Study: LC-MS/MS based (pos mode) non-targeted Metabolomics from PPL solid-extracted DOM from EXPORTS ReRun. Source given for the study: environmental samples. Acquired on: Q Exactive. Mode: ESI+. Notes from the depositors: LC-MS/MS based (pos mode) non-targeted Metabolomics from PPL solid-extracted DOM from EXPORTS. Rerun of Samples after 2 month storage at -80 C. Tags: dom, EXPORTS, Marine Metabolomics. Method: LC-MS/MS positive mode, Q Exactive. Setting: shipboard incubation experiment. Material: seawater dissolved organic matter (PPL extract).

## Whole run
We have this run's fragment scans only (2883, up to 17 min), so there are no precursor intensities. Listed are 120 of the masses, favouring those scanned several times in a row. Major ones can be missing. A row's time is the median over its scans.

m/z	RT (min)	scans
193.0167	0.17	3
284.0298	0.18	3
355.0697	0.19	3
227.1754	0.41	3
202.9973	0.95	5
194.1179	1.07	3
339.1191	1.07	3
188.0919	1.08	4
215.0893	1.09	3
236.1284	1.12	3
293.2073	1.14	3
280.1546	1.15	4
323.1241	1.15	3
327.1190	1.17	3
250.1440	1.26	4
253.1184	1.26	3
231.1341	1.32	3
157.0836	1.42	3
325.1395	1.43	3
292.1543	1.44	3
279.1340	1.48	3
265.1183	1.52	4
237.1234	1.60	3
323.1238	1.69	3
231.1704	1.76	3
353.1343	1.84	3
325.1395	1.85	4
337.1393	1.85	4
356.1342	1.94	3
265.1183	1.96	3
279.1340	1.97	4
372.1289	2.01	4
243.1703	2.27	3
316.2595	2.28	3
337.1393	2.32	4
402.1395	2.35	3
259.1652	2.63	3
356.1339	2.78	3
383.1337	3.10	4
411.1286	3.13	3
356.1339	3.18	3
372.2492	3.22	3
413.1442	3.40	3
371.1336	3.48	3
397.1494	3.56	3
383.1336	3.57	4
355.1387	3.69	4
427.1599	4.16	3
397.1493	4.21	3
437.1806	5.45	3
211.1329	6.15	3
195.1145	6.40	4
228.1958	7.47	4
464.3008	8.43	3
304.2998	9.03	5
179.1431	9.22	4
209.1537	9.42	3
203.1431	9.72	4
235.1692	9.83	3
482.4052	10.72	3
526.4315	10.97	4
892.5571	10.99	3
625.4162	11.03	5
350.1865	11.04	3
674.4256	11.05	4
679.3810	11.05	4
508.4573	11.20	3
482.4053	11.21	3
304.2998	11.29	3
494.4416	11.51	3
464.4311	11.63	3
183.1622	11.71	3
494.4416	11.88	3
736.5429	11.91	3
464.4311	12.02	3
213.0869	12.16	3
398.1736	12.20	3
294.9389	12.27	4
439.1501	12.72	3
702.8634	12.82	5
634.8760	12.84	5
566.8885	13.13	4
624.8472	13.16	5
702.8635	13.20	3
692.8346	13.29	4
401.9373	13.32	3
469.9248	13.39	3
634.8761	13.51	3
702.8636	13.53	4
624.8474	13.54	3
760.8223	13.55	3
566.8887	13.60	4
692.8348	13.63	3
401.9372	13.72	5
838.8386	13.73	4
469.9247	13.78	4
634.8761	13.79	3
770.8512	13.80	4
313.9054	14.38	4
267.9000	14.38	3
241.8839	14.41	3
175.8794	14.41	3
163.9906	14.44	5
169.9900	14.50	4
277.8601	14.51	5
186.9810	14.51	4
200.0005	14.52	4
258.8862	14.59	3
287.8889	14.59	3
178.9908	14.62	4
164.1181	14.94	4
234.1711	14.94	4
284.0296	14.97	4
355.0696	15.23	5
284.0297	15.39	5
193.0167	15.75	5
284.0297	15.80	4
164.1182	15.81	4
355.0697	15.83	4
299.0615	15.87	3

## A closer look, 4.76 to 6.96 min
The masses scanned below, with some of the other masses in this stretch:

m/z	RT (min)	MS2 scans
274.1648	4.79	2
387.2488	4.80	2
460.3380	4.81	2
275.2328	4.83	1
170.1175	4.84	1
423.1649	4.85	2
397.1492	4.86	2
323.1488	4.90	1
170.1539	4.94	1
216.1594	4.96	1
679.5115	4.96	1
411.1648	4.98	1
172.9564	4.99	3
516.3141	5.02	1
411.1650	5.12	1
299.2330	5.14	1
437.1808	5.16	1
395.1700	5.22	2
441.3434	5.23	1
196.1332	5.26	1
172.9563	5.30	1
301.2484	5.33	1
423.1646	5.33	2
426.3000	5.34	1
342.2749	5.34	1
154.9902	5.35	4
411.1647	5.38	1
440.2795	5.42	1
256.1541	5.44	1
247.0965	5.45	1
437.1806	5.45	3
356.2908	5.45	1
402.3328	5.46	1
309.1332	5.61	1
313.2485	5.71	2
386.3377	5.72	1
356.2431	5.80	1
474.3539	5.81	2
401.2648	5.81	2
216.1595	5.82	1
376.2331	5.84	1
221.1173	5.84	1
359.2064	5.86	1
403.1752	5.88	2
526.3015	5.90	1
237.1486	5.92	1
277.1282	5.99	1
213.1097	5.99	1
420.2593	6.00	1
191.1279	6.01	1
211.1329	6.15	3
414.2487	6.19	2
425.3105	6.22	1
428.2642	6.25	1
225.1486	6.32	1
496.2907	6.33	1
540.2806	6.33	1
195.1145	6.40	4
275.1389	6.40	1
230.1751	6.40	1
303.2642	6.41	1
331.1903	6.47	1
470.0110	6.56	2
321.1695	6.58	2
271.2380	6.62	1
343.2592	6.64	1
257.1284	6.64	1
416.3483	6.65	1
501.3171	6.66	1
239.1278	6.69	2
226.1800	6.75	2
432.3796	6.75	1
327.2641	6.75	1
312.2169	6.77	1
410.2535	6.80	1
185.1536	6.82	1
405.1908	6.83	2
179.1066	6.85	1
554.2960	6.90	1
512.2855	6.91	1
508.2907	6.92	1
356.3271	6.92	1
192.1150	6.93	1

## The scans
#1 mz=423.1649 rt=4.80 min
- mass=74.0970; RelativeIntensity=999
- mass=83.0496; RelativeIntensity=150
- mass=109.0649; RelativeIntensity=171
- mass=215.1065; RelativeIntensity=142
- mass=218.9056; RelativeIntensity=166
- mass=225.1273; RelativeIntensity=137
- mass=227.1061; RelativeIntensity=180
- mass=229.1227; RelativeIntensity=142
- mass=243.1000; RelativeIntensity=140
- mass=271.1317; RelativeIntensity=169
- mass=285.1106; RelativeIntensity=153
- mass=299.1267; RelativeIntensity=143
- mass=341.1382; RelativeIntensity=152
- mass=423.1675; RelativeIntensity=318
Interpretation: Ion C21H27O9+, likely [M+H]+ of C21H26O9; structure open. Estimated probability 0.87.
Fragment ions: 423.1675 precursor; 341.1382 C20H21O5+; 229.1227 C15H17O2+; 225.1273 C16H17O+; 215.1065 C14H15O2+; 109.0649 C7H9O+; 83.0496 C5H7O+

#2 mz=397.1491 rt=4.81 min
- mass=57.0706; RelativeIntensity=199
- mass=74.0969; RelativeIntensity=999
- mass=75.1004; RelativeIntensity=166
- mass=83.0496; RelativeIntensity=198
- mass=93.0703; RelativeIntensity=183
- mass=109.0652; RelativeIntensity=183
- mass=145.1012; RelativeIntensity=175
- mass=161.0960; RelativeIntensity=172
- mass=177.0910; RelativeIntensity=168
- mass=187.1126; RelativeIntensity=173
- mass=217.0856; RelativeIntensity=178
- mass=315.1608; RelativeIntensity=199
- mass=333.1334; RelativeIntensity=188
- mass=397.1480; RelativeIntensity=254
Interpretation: Ion C19H25O9+, likely [M+H]+ of C19H24O9; structure open. Estimated probability 0.93.
Fragment ions: 397.1480 precursor; 333.1334 C18H21O6+; 217.0856 C13H13O3+; 187.1126 C13H15O+; 177.0910 C11H13O2+; 161.0960 C11H13O+; 145.1012 C11H13+; 109.0652 C7H9O+; 93.0703 C7H9+; 83.0496 C5H7O+; 57.0706 C4H9+

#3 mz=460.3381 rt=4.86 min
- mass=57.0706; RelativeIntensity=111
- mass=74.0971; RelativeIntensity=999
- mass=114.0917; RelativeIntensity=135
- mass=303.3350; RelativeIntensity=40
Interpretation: Ion C23H46N3O6+, likely [M+NH4]+ of C23H42N2O6; structure open. This scan alone may not settle the call. Estimated probability 0.79.
Fragment ions: 114.0917 C6H12NO+; 74.0971 C4H12N+; 57.0706 C4H9+

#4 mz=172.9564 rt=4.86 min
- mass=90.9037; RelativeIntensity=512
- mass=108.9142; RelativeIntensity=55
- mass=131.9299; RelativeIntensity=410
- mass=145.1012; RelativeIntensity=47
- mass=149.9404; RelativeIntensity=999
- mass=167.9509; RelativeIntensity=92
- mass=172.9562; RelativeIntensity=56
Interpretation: Reads as inorganic or metal-containing ion. Estimated probability 0.80.

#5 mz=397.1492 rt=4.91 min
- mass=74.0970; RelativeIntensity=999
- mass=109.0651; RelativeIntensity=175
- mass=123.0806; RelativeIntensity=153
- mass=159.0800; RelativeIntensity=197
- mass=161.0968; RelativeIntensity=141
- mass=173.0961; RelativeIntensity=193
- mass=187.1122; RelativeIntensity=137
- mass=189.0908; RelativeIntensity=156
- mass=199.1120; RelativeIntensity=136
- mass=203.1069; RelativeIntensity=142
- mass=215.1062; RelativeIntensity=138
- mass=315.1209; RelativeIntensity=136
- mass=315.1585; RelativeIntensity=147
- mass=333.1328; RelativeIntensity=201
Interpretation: Ion C19H25O9+, likely [M+H]+ of C19H24O9; structure open. Estimated probability 0.93.
Fragment ions: 203.1069 C13H15O2+; 199.1120 C14H15O+; 189.0908 C12H13O2+; 187.1122 C13H15O+; 173.0961 C12H13O+; 161.0968 C11H13O+; 159.0800 C11H11O+; 123.0806 C8H11O+; 109.0651 C7H9O+

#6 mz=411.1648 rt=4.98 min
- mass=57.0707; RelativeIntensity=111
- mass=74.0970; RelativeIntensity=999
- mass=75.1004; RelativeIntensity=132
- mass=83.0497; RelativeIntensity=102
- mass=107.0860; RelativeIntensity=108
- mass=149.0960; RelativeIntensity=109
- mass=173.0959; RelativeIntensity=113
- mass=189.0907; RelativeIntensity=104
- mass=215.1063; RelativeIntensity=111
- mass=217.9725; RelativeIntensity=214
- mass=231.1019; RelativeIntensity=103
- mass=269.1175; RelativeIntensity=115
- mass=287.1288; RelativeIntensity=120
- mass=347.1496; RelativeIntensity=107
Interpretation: Ion C20H27O9+, likely [M+H]+ of C20H26O9; structure open. Some main peaks are unassigned, so the spectrum may be mixed.

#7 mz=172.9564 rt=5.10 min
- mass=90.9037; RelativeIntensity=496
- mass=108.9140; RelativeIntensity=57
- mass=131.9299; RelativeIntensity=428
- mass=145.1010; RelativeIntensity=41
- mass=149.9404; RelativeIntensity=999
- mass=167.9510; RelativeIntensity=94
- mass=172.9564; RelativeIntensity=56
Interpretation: Reads as inorganic or metal-containing ion. Estimated probability 0.80.

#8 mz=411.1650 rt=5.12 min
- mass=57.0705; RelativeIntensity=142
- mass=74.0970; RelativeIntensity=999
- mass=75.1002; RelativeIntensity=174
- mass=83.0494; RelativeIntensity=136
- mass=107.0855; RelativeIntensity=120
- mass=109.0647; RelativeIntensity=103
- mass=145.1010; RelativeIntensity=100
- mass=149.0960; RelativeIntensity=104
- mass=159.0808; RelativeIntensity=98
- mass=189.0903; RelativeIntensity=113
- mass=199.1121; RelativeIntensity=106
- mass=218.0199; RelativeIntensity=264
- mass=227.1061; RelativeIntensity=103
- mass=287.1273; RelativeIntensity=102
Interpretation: Ion C20H27O9+, likely [M+H]+ of C20H26O9; structure open.

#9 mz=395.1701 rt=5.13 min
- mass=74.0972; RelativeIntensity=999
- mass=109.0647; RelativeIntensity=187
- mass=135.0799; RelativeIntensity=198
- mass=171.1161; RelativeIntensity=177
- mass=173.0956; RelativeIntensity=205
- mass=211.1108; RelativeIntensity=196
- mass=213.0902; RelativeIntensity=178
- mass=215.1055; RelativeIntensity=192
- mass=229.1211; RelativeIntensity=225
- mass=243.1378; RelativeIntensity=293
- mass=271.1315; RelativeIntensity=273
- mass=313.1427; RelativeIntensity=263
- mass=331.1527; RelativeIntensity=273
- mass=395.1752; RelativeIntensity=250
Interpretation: Composition C20H27O8+; not identified further. This scan alone may not settle the call.

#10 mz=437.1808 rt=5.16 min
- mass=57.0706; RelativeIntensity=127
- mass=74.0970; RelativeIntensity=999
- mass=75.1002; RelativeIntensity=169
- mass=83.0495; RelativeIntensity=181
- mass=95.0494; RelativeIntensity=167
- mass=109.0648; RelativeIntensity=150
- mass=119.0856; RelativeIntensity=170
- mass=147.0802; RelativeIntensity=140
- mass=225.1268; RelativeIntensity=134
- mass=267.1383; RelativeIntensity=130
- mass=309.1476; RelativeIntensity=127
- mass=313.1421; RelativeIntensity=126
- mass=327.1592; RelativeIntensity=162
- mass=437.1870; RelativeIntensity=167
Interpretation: Ion C22H29O9+, likely [M+H]+ of C22H28O9; structure open. Estimated probability 0.70.
Candidates for C22H28O9 [M+H]+, with the chance of each: 0.20 holocanthone, CC(=O)OC1C(=O)OC2CC3C(C)=CC(=O)C(O)C3(C)C3C4(O)OCC23C1C(C)C4O; 0.80 something else
Fragment ions: 437.1870 precursor; 327.1592 C20H23O4+; 267.1383 C18H19O2+; 147.0802 C10H11O+; 119.0856 C9H11+; 109.0648 C7H9O+; 95.0494 C6H7O+; 83.0495 C5H7O+; 57.0706 C4H9+

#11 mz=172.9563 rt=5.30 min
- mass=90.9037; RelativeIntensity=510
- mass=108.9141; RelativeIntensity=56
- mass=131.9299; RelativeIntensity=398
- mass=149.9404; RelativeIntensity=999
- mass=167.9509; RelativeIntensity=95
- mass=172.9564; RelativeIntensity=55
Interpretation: Reads as inorganic or metal-containing ion. Estimated probability 0.80.

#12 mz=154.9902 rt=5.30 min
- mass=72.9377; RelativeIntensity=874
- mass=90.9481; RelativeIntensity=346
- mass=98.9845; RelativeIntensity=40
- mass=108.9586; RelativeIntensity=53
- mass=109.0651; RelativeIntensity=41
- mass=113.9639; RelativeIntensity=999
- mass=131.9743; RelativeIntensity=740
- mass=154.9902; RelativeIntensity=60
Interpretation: Reads as inorganic or metal-containing ion. Estimated probability 0.80.

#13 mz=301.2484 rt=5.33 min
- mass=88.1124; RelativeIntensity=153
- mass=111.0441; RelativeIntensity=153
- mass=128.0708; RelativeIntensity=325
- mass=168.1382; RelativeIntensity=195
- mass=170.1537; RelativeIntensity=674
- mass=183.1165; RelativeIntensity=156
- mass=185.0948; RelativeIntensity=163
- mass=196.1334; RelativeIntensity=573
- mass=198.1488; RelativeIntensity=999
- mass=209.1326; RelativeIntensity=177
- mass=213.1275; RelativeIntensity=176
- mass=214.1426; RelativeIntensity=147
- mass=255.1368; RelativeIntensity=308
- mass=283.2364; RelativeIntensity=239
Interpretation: Ion C16H33N2O3+, likely [M+H]+ of C16H32N2O3; structure open.

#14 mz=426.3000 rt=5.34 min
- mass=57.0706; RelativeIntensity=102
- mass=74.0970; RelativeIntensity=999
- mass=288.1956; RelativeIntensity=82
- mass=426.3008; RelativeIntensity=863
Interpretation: Composition C27H40NO3+; not identified further. Estimated probability 0.97.
Fragment ions: 426.3008 precursor; 288.1956 C18H26NO2+; 74.0970 C4H12N+; 57.0706 C4H9+

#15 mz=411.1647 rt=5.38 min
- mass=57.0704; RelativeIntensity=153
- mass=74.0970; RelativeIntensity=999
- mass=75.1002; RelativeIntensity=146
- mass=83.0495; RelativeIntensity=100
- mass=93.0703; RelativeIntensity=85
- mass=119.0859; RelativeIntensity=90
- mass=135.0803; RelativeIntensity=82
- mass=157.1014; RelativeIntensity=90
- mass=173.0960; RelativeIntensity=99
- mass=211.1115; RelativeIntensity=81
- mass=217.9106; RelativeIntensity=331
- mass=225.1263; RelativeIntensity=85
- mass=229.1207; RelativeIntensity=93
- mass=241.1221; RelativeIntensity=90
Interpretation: Ion C20H27O9+, likely [M+H]+ of C20H26O9; structure open. Some main peaks are unassigned, so the spectrum may be mixed.

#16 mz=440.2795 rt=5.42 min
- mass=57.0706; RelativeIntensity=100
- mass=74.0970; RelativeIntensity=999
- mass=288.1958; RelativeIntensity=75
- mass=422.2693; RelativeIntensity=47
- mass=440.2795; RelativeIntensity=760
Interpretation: Composition C27H38NO4+; not identified further. Estimated probability 0.97.
Fragment ions: 440.2795 precursor; 422.2693 C27H36NO3+; 288.1958 C18H26NO2+; 74.0970 C4H12N+; 57.0706 C4H9+

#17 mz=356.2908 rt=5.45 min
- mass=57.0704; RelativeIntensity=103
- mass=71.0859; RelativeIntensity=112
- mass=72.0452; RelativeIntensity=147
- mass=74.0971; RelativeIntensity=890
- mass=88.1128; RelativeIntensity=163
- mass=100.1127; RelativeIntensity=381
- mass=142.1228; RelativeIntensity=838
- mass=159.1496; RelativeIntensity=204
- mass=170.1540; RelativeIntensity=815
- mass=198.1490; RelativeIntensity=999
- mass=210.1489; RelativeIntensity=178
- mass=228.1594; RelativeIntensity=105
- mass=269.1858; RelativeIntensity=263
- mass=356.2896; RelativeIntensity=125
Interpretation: Ion C19H38N3O3+, likely [M+H]+ of C19H37N3O3; structure open. Estimated probability 0.97.
Fragment ions: 356.2896 precursor; 269.1858 C14H25N2O3+; 228.1594 C12H22NO3+; 210.1489 C12H20NO2+; 198.1490 C11H20NO2+; 170.1540 C10H20NO+; 159.1496 C8H19N2O+; 142.1228 C8H16NO+; 100.1127 C6H14N+; 88.1128 C5H14N+; 74.0971 C4H12N+; 72.0452 C3H6NO+; 71.0859 C5H11+; 57.0704 C4H9+

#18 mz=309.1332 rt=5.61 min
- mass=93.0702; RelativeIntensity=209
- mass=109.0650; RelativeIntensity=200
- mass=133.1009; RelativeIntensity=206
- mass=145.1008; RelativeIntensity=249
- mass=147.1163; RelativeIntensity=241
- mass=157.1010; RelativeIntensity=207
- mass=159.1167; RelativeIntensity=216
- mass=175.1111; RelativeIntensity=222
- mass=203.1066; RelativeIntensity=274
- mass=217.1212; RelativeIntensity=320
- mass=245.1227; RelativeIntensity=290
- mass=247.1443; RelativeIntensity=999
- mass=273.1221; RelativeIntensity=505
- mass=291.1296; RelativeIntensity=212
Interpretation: Ion C16H21O6+, likely [M+H]+ of C16H20O6; structure open. Estimated probability 0.84.
Fragment ions: 203.1066 C13H15O2+; 159.1167 C12H15+; 157.1010 C12H13+; 147.1163 C11H15+; 145.1008 C11H13+; 133.1009 C10H13+; 109.0650 C7H9O+; 93.0702 C7H9+

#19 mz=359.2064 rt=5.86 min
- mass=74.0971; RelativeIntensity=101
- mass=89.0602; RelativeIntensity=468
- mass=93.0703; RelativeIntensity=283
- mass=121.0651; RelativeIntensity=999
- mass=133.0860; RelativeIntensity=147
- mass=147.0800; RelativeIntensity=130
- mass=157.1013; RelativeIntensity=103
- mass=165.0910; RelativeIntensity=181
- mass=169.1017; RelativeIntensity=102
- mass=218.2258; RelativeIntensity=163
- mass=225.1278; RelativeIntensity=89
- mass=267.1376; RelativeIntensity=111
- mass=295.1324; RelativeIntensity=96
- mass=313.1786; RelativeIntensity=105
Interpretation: Ion C18H31O7+, likely [M+H]+ of C18H30O7; structure open. Estimated probability 0.95.
Candidates for C18H30O7 [M+H]+, with the chance of each: 0.44 OCCOCCOCCOCCOCCOCCOc1ccccc1; 0.56 something else
Fragment ions: 225.1278 C16H17O+; 169.1017 C13H13+; 165.0910 C10H13O2+; 157.1013 C12H13+; 147.0800 C10H11O+; 133.0860 C6H13O3+; 121.0651 C8H9O+; 93.0703 C7H9+; 89.0602 C4H9O2+

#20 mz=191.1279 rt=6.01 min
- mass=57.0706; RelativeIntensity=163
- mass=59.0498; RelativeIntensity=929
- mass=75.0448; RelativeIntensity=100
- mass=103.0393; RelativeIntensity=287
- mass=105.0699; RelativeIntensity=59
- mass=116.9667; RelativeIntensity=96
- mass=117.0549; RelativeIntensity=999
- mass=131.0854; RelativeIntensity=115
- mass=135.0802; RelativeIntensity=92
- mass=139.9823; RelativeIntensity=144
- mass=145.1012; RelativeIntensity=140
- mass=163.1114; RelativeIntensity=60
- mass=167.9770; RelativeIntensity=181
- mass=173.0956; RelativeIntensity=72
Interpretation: Ion C9H19O4+, likely [M+H]+ of C9H18O4; structure open. Estimated probability 0.91.
Fragment ions: 117.0549 C5H9O3+; 105.0699 C8H9+; 103.0393 C4H7O3+; 75.0448 C3H7O2+; 59.0498 C3H7O+; 57.0706 C4H9+

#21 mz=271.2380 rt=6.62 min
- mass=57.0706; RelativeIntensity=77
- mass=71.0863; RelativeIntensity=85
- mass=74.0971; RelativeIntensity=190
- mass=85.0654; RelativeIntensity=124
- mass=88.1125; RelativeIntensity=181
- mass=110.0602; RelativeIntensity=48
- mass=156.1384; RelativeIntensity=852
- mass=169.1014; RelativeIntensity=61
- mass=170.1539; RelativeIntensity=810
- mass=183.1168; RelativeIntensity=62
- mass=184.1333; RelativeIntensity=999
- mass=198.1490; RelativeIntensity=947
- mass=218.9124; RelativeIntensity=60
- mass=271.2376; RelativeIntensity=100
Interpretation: Ion C15H31N2O2+, likely [M+H]+ of C15H30N2O2; structure open. Estimated probability 0.99.
Candidates for C15H30N2O2 [M+H]+, with the chance of each: 0.15 CCCCCNC(=O)CCCCC(=O)NCCCC (in silico); 0.85 something else
Fragment ions: 271.2376 precursor; 198.1490 C11H20NO2+; 184.1333 C10H18NO2+; 170.1539 C10H20NO+; 156.1384 C9H18NO+; 110.0602 C6H8NO+; 88.1125 C5H14N+; 85.0654 C5H9O+; 74.0971 C4H12N+; 71.0863 C5H11+; 57.0706 C4H9+

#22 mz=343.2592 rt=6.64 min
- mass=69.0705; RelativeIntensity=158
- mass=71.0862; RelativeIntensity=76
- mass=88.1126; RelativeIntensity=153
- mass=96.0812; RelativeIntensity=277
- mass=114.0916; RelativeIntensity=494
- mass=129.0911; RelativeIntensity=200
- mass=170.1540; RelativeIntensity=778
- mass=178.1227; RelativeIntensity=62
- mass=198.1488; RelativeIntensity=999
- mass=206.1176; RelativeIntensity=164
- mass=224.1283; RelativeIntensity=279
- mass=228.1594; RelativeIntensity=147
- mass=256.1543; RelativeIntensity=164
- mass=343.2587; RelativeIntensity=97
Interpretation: Composition C18H35N2O4+; not identified further. Estimated probability 1.00.
Fragment ions: 343.2587 precursor; 256.1543 C13H22NO4+; 228.1594 C12H22NO3+; 198.1488 C11H20NO2+; 178.1227 C11H16NO+; 170.1540 C10H20NO+; 129.0911 C7H13O2+; 114.0916 C6H12NO+; 96.0812 C6H10N+; 88.1126 C5H14N+; 71.0862 C5H11+; 69.0705 C5H9+

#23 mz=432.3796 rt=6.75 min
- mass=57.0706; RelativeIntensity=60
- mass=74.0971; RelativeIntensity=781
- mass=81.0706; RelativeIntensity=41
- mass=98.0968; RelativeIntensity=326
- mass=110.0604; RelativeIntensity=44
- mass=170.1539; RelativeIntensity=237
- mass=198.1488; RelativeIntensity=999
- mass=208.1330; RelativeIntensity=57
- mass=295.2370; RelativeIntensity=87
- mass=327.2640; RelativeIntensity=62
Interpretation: Tentative formulas, best first: C23H50N3O4+, score 0.65. Under C23H50N3O4+: assigned ions: 208.1330 C12H18NO2+, 198.1488 C11H20NO2+, 170.1539 C10H20NO+, 110.0604 C6H8NO+, 98.0968 C6H12N+, 81.0706 C6H9+, 74.0971 C4H12N+, 57.0706 C4H9+.

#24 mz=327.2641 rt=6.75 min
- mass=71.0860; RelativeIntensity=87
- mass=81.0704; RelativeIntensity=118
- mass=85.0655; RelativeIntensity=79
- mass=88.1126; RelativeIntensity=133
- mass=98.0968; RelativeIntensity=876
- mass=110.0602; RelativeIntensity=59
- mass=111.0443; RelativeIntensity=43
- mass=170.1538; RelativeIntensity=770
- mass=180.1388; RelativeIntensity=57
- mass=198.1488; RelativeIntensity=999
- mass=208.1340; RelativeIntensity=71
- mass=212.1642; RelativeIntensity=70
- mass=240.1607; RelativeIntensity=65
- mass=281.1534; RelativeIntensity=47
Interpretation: Ion C18H35N2O3+, likely [M+H]+ of C18H34N2O3; structure open. Estimated probability 0.88.
Fragment ions: 240.1607 C13H22NO3+; 212.1642 C12H22NO2+; 198.1488 C11H20NO2+; 180.1388 C11H18NO+; 170.1538 C10H20NO+; 111.0443 C6H7O2+; 110.0602 C6H8NO+; 98.0968 C6H12N+; 88.1126 C5H14N+; 85.0655 C5H9O+; 81.0704 C6H9+; 71.0860 C5H11+

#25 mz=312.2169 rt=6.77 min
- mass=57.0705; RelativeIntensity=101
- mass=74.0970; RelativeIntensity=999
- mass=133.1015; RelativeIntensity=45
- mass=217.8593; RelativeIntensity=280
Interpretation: Composition C17H30NO4+; not identified further. Estimated probability 0.98.
Candidates for C17H26O4 [M+NH4]+, with the chance of each: 0.12 Embelin, CCCCCCCCCCCC1=C(O)C(=O)C=C(O)C1=O; 0.88 something else
Fragment ions: 133.1015 C10H13+; 74.0970 C4H12N+; 57.0705 C4H9+

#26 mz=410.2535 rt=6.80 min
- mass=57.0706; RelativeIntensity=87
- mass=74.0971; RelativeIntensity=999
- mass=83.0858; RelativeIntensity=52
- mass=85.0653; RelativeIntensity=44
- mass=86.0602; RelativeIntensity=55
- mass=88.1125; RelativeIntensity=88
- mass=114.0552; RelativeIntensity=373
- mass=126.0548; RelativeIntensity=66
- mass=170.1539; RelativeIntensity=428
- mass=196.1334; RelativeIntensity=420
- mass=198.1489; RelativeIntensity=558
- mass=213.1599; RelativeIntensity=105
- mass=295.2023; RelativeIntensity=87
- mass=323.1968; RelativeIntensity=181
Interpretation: Composition C22H36NO6+; not identified further. This scan alone may not settle the call. Estimated probability 0.92.
Fragment ions: 198.1489 C11H20NO2+; 196.1334 C11H18NO2+; 170.1539 C10H20NO+; 126.0548 C6H8NO2+; 114.0552 C5H8NO2+; 88.1125 C5H14N+; 86.0602 C4H8NO+; 85.0653 C5H9O+; 83.0858 C6H11+; 74.0971 C4H12N+; 57.0706 C4H9+

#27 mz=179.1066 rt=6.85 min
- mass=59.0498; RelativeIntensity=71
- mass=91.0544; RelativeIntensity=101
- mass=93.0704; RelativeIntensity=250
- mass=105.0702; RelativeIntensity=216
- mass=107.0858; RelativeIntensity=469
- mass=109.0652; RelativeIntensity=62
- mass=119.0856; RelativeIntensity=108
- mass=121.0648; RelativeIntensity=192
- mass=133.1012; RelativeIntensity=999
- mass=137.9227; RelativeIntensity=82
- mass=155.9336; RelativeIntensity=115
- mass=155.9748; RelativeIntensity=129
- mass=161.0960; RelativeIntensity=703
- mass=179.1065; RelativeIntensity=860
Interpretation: Ion C11H15O2+, likely [M+H]+ of C11H14O2; structure open. Estimated probability 0.77.
Fragment ions: 179.1065 precursor; 161.0960 C11H13O+; 133.1012 C10H13+; 121.0648 C8H9O+; 119.0856 C9H11+; 109.0652 C7H9O+; 107.0858 C8H11+; 105.0702 C8H9+; 93.0704 C7H9+; 91.0544 C7H7+; 59.0498 C3H7O+

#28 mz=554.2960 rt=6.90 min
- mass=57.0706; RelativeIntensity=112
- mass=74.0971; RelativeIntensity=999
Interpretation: Best ion formula, uncertain: C28H44NO10+. Estimated probability 0.65.
Fragment ions: 74.0971 C4H12N+; 57.0706 C4H9+

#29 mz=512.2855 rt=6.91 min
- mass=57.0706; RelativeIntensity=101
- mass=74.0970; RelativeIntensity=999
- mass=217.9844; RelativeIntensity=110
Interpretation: Small ions: 74.0970 C4H12N+. Tentative formulas, best first: C26H42NO9+, score 0.47.

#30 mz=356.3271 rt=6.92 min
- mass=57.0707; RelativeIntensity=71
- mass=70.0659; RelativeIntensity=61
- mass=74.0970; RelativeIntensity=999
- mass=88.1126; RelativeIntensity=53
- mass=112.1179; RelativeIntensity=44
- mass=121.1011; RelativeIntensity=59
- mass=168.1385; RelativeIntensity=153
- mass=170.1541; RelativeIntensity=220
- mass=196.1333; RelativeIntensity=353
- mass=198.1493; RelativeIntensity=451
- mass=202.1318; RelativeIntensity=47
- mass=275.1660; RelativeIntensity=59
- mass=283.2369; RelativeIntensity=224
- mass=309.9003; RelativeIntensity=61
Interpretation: Tentative formulas, best first: C20H42N3O2+, score 0.63. If right, neutral C20H41N3O2, [M+H]+. Under C20H42N3O2+: fragment formulas: 198.1493 C11H20NO2+, 170.1541 C10H20NO+, 168.1385 C10H18NO+, 121.1011 C9H13+, 88.1126 C5H14N+, 74.0970 C4H12N+, 70.0659 C4H8N+, 57.0707 C4H9+.

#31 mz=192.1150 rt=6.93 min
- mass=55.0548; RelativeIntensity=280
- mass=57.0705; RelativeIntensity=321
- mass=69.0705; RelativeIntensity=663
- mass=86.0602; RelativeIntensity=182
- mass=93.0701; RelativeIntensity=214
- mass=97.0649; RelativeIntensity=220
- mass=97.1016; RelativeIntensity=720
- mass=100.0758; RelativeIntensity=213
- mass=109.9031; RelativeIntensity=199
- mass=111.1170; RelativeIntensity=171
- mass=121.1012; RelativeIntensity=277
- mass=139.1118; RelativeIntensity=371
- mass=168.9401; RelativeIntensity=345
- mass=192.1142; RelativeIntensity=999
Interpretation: Small ions: 139.1118 C9H15O+, 121.1012 C9H13+, 111.1170 C8H15+, 100.0758 C5H10NO+, 97.1016 C7H13+, 97.0649 C6H9O+, 93.0701 C7H9+, 86.0602 C4H8NO+, 69.0705 C5H9+, 57.0705 C4H9+, 55.0548 C4H7+.

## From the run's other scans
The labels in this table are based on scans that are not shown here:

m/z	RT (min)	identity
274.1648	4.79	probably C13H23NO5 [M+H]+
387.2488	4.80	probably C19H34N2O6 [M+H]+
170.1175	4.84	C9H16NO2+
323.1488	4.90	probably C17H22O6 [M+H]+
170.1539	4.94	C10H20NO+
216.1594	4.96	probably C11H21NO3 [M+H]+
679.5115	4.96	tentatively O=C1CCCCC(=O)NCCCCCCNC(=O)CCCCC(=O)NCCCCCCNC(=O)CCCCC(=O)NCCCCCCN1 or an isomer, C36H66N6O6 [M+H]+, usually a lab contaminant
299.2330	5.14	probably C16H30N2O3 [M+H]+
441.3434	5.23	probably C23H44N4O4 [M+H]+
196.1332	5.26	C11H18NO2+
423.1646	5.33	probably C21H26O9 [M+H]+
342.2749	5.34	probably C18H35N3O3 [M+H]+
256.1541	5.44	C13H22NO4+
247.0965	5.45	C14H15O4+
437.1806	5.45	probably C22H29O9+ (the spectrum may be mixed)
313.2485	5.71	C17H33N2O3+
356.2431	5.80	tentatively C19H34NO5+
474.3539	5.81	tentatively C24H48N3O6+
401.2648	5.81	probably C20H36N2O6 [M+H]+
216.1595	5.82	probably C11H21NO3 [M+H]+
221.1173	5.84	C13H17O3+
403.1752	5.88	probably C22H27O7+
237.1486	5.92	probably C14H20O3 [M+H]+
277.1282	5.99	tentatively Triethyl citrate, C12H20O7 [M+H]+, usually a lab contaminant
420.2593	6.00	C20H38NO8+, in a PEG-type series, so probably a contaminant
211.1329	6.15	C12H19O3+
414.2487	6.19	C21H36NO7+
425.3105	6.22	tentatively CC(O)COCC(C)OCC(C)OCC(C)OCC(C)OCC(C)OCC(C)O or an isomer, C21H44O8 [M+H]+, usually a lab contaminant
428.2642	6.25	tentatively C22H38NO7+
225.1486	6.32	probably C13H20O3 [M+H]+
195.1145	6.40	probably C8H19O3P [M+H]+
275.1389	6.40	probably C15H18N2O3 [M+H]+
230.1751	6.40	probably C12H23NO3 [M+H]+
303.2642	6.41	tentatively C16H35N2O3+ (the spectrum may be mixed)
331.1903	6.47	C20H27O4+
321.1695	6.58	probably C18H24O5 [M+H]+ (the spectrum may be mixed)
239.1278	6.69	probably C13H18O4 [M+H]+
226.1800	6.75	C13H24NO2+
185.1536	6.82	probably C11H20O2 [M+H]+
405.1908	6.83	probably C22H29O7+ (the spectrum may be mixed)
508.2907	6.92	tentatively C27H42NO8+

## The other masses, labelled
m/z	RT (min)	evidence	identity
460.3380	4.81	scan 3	probably C23H42N2O6 [M+NH4]+
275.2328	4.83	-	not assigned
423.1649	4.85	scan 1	probably C21H26O9 [M+H]+
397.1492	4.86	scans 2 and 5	probably C19H24O9 [M+H]+
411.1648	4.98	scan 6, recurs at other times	probably C20H26O9 [M+H]+ (the spectrum may be mixed) (perhaps background, or a peak's tail)
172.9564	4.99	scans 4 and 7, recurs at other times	probably an inorganic or metal-containing ion (perhaps background, or a peak's tail)
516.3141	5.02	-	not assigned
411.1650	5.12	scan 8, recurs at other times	probably C20H26O9 [M+H]+ (perhaps background, or a peak's tail)
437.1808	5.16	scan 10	probably C22H28O9 [M+H]+
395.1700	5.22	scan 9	probably C20H27O8+
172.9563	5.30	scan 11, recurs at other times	probably an inorganic or metal-containing ion (perhaps background, or a peak's tail)
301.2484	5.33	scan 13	probably C16H32N2O3 [M+H]+
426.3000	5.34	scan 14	C27H40NO3+
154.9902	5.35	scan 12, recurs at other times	probably an inorganic or metal-containing ion (perhaps background, or a peak's tail)
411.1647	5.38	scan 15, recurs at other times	probably C20H26O9 [M+H]+ (the spectrum may be mixed) (perhaps background, or a peak's tail)
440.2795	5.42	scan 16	C27H38NO4+
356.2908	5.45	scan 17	probably C19H37N3O3 [M+H]+
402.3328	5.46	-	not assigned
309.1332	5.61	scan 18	probably C16H20O6 [M+H]+
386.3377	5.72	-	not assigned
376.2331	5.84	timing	probably [M+NH4]+ of the molecule that gives 359.2064 (C18H30O7)
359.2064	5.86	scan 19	probably C18H30O7 [M+H]+
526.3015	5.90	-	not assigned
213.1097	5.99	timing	probably [M+Na]+ of the molecule that gives 191.1279 (C9H18O4)
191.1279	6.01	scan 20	probably C9H18O4 [M+H]+
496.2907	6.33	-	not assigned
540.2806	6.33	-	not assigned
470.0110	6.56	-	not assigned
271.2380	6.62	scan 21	probably C15H30N2O2 [M+H]+
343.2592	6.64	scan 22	C18H35N2O4+
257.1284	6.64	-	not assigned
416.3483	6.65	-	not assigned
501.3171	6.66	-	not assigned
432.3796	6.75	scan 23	not assigned
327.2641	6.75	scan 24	probably C18H34N2O3 [M+H]+
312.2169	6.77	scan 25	C17H30NO4+
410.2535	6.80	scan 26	probably C22H36NO6+
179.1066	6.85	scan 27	probably C11H14O2 [M+H]+
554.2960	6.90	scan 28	tentatively C28H44NO10+
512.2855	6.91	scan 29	not assigned
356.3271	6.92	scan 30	not assigned
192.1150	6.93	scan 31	not assigned

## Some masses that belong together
- At 5.86 min, 2 masses probably come from one molecule, C18H30O7: 359.2064 [M+H]+ and 376.2331 [M+NH4]+.
- At 6.01 min, 2 masses probably come from one molecule, C9H18O4: 191.1279 [M+H]+ and 213.1097 [M+Na]+.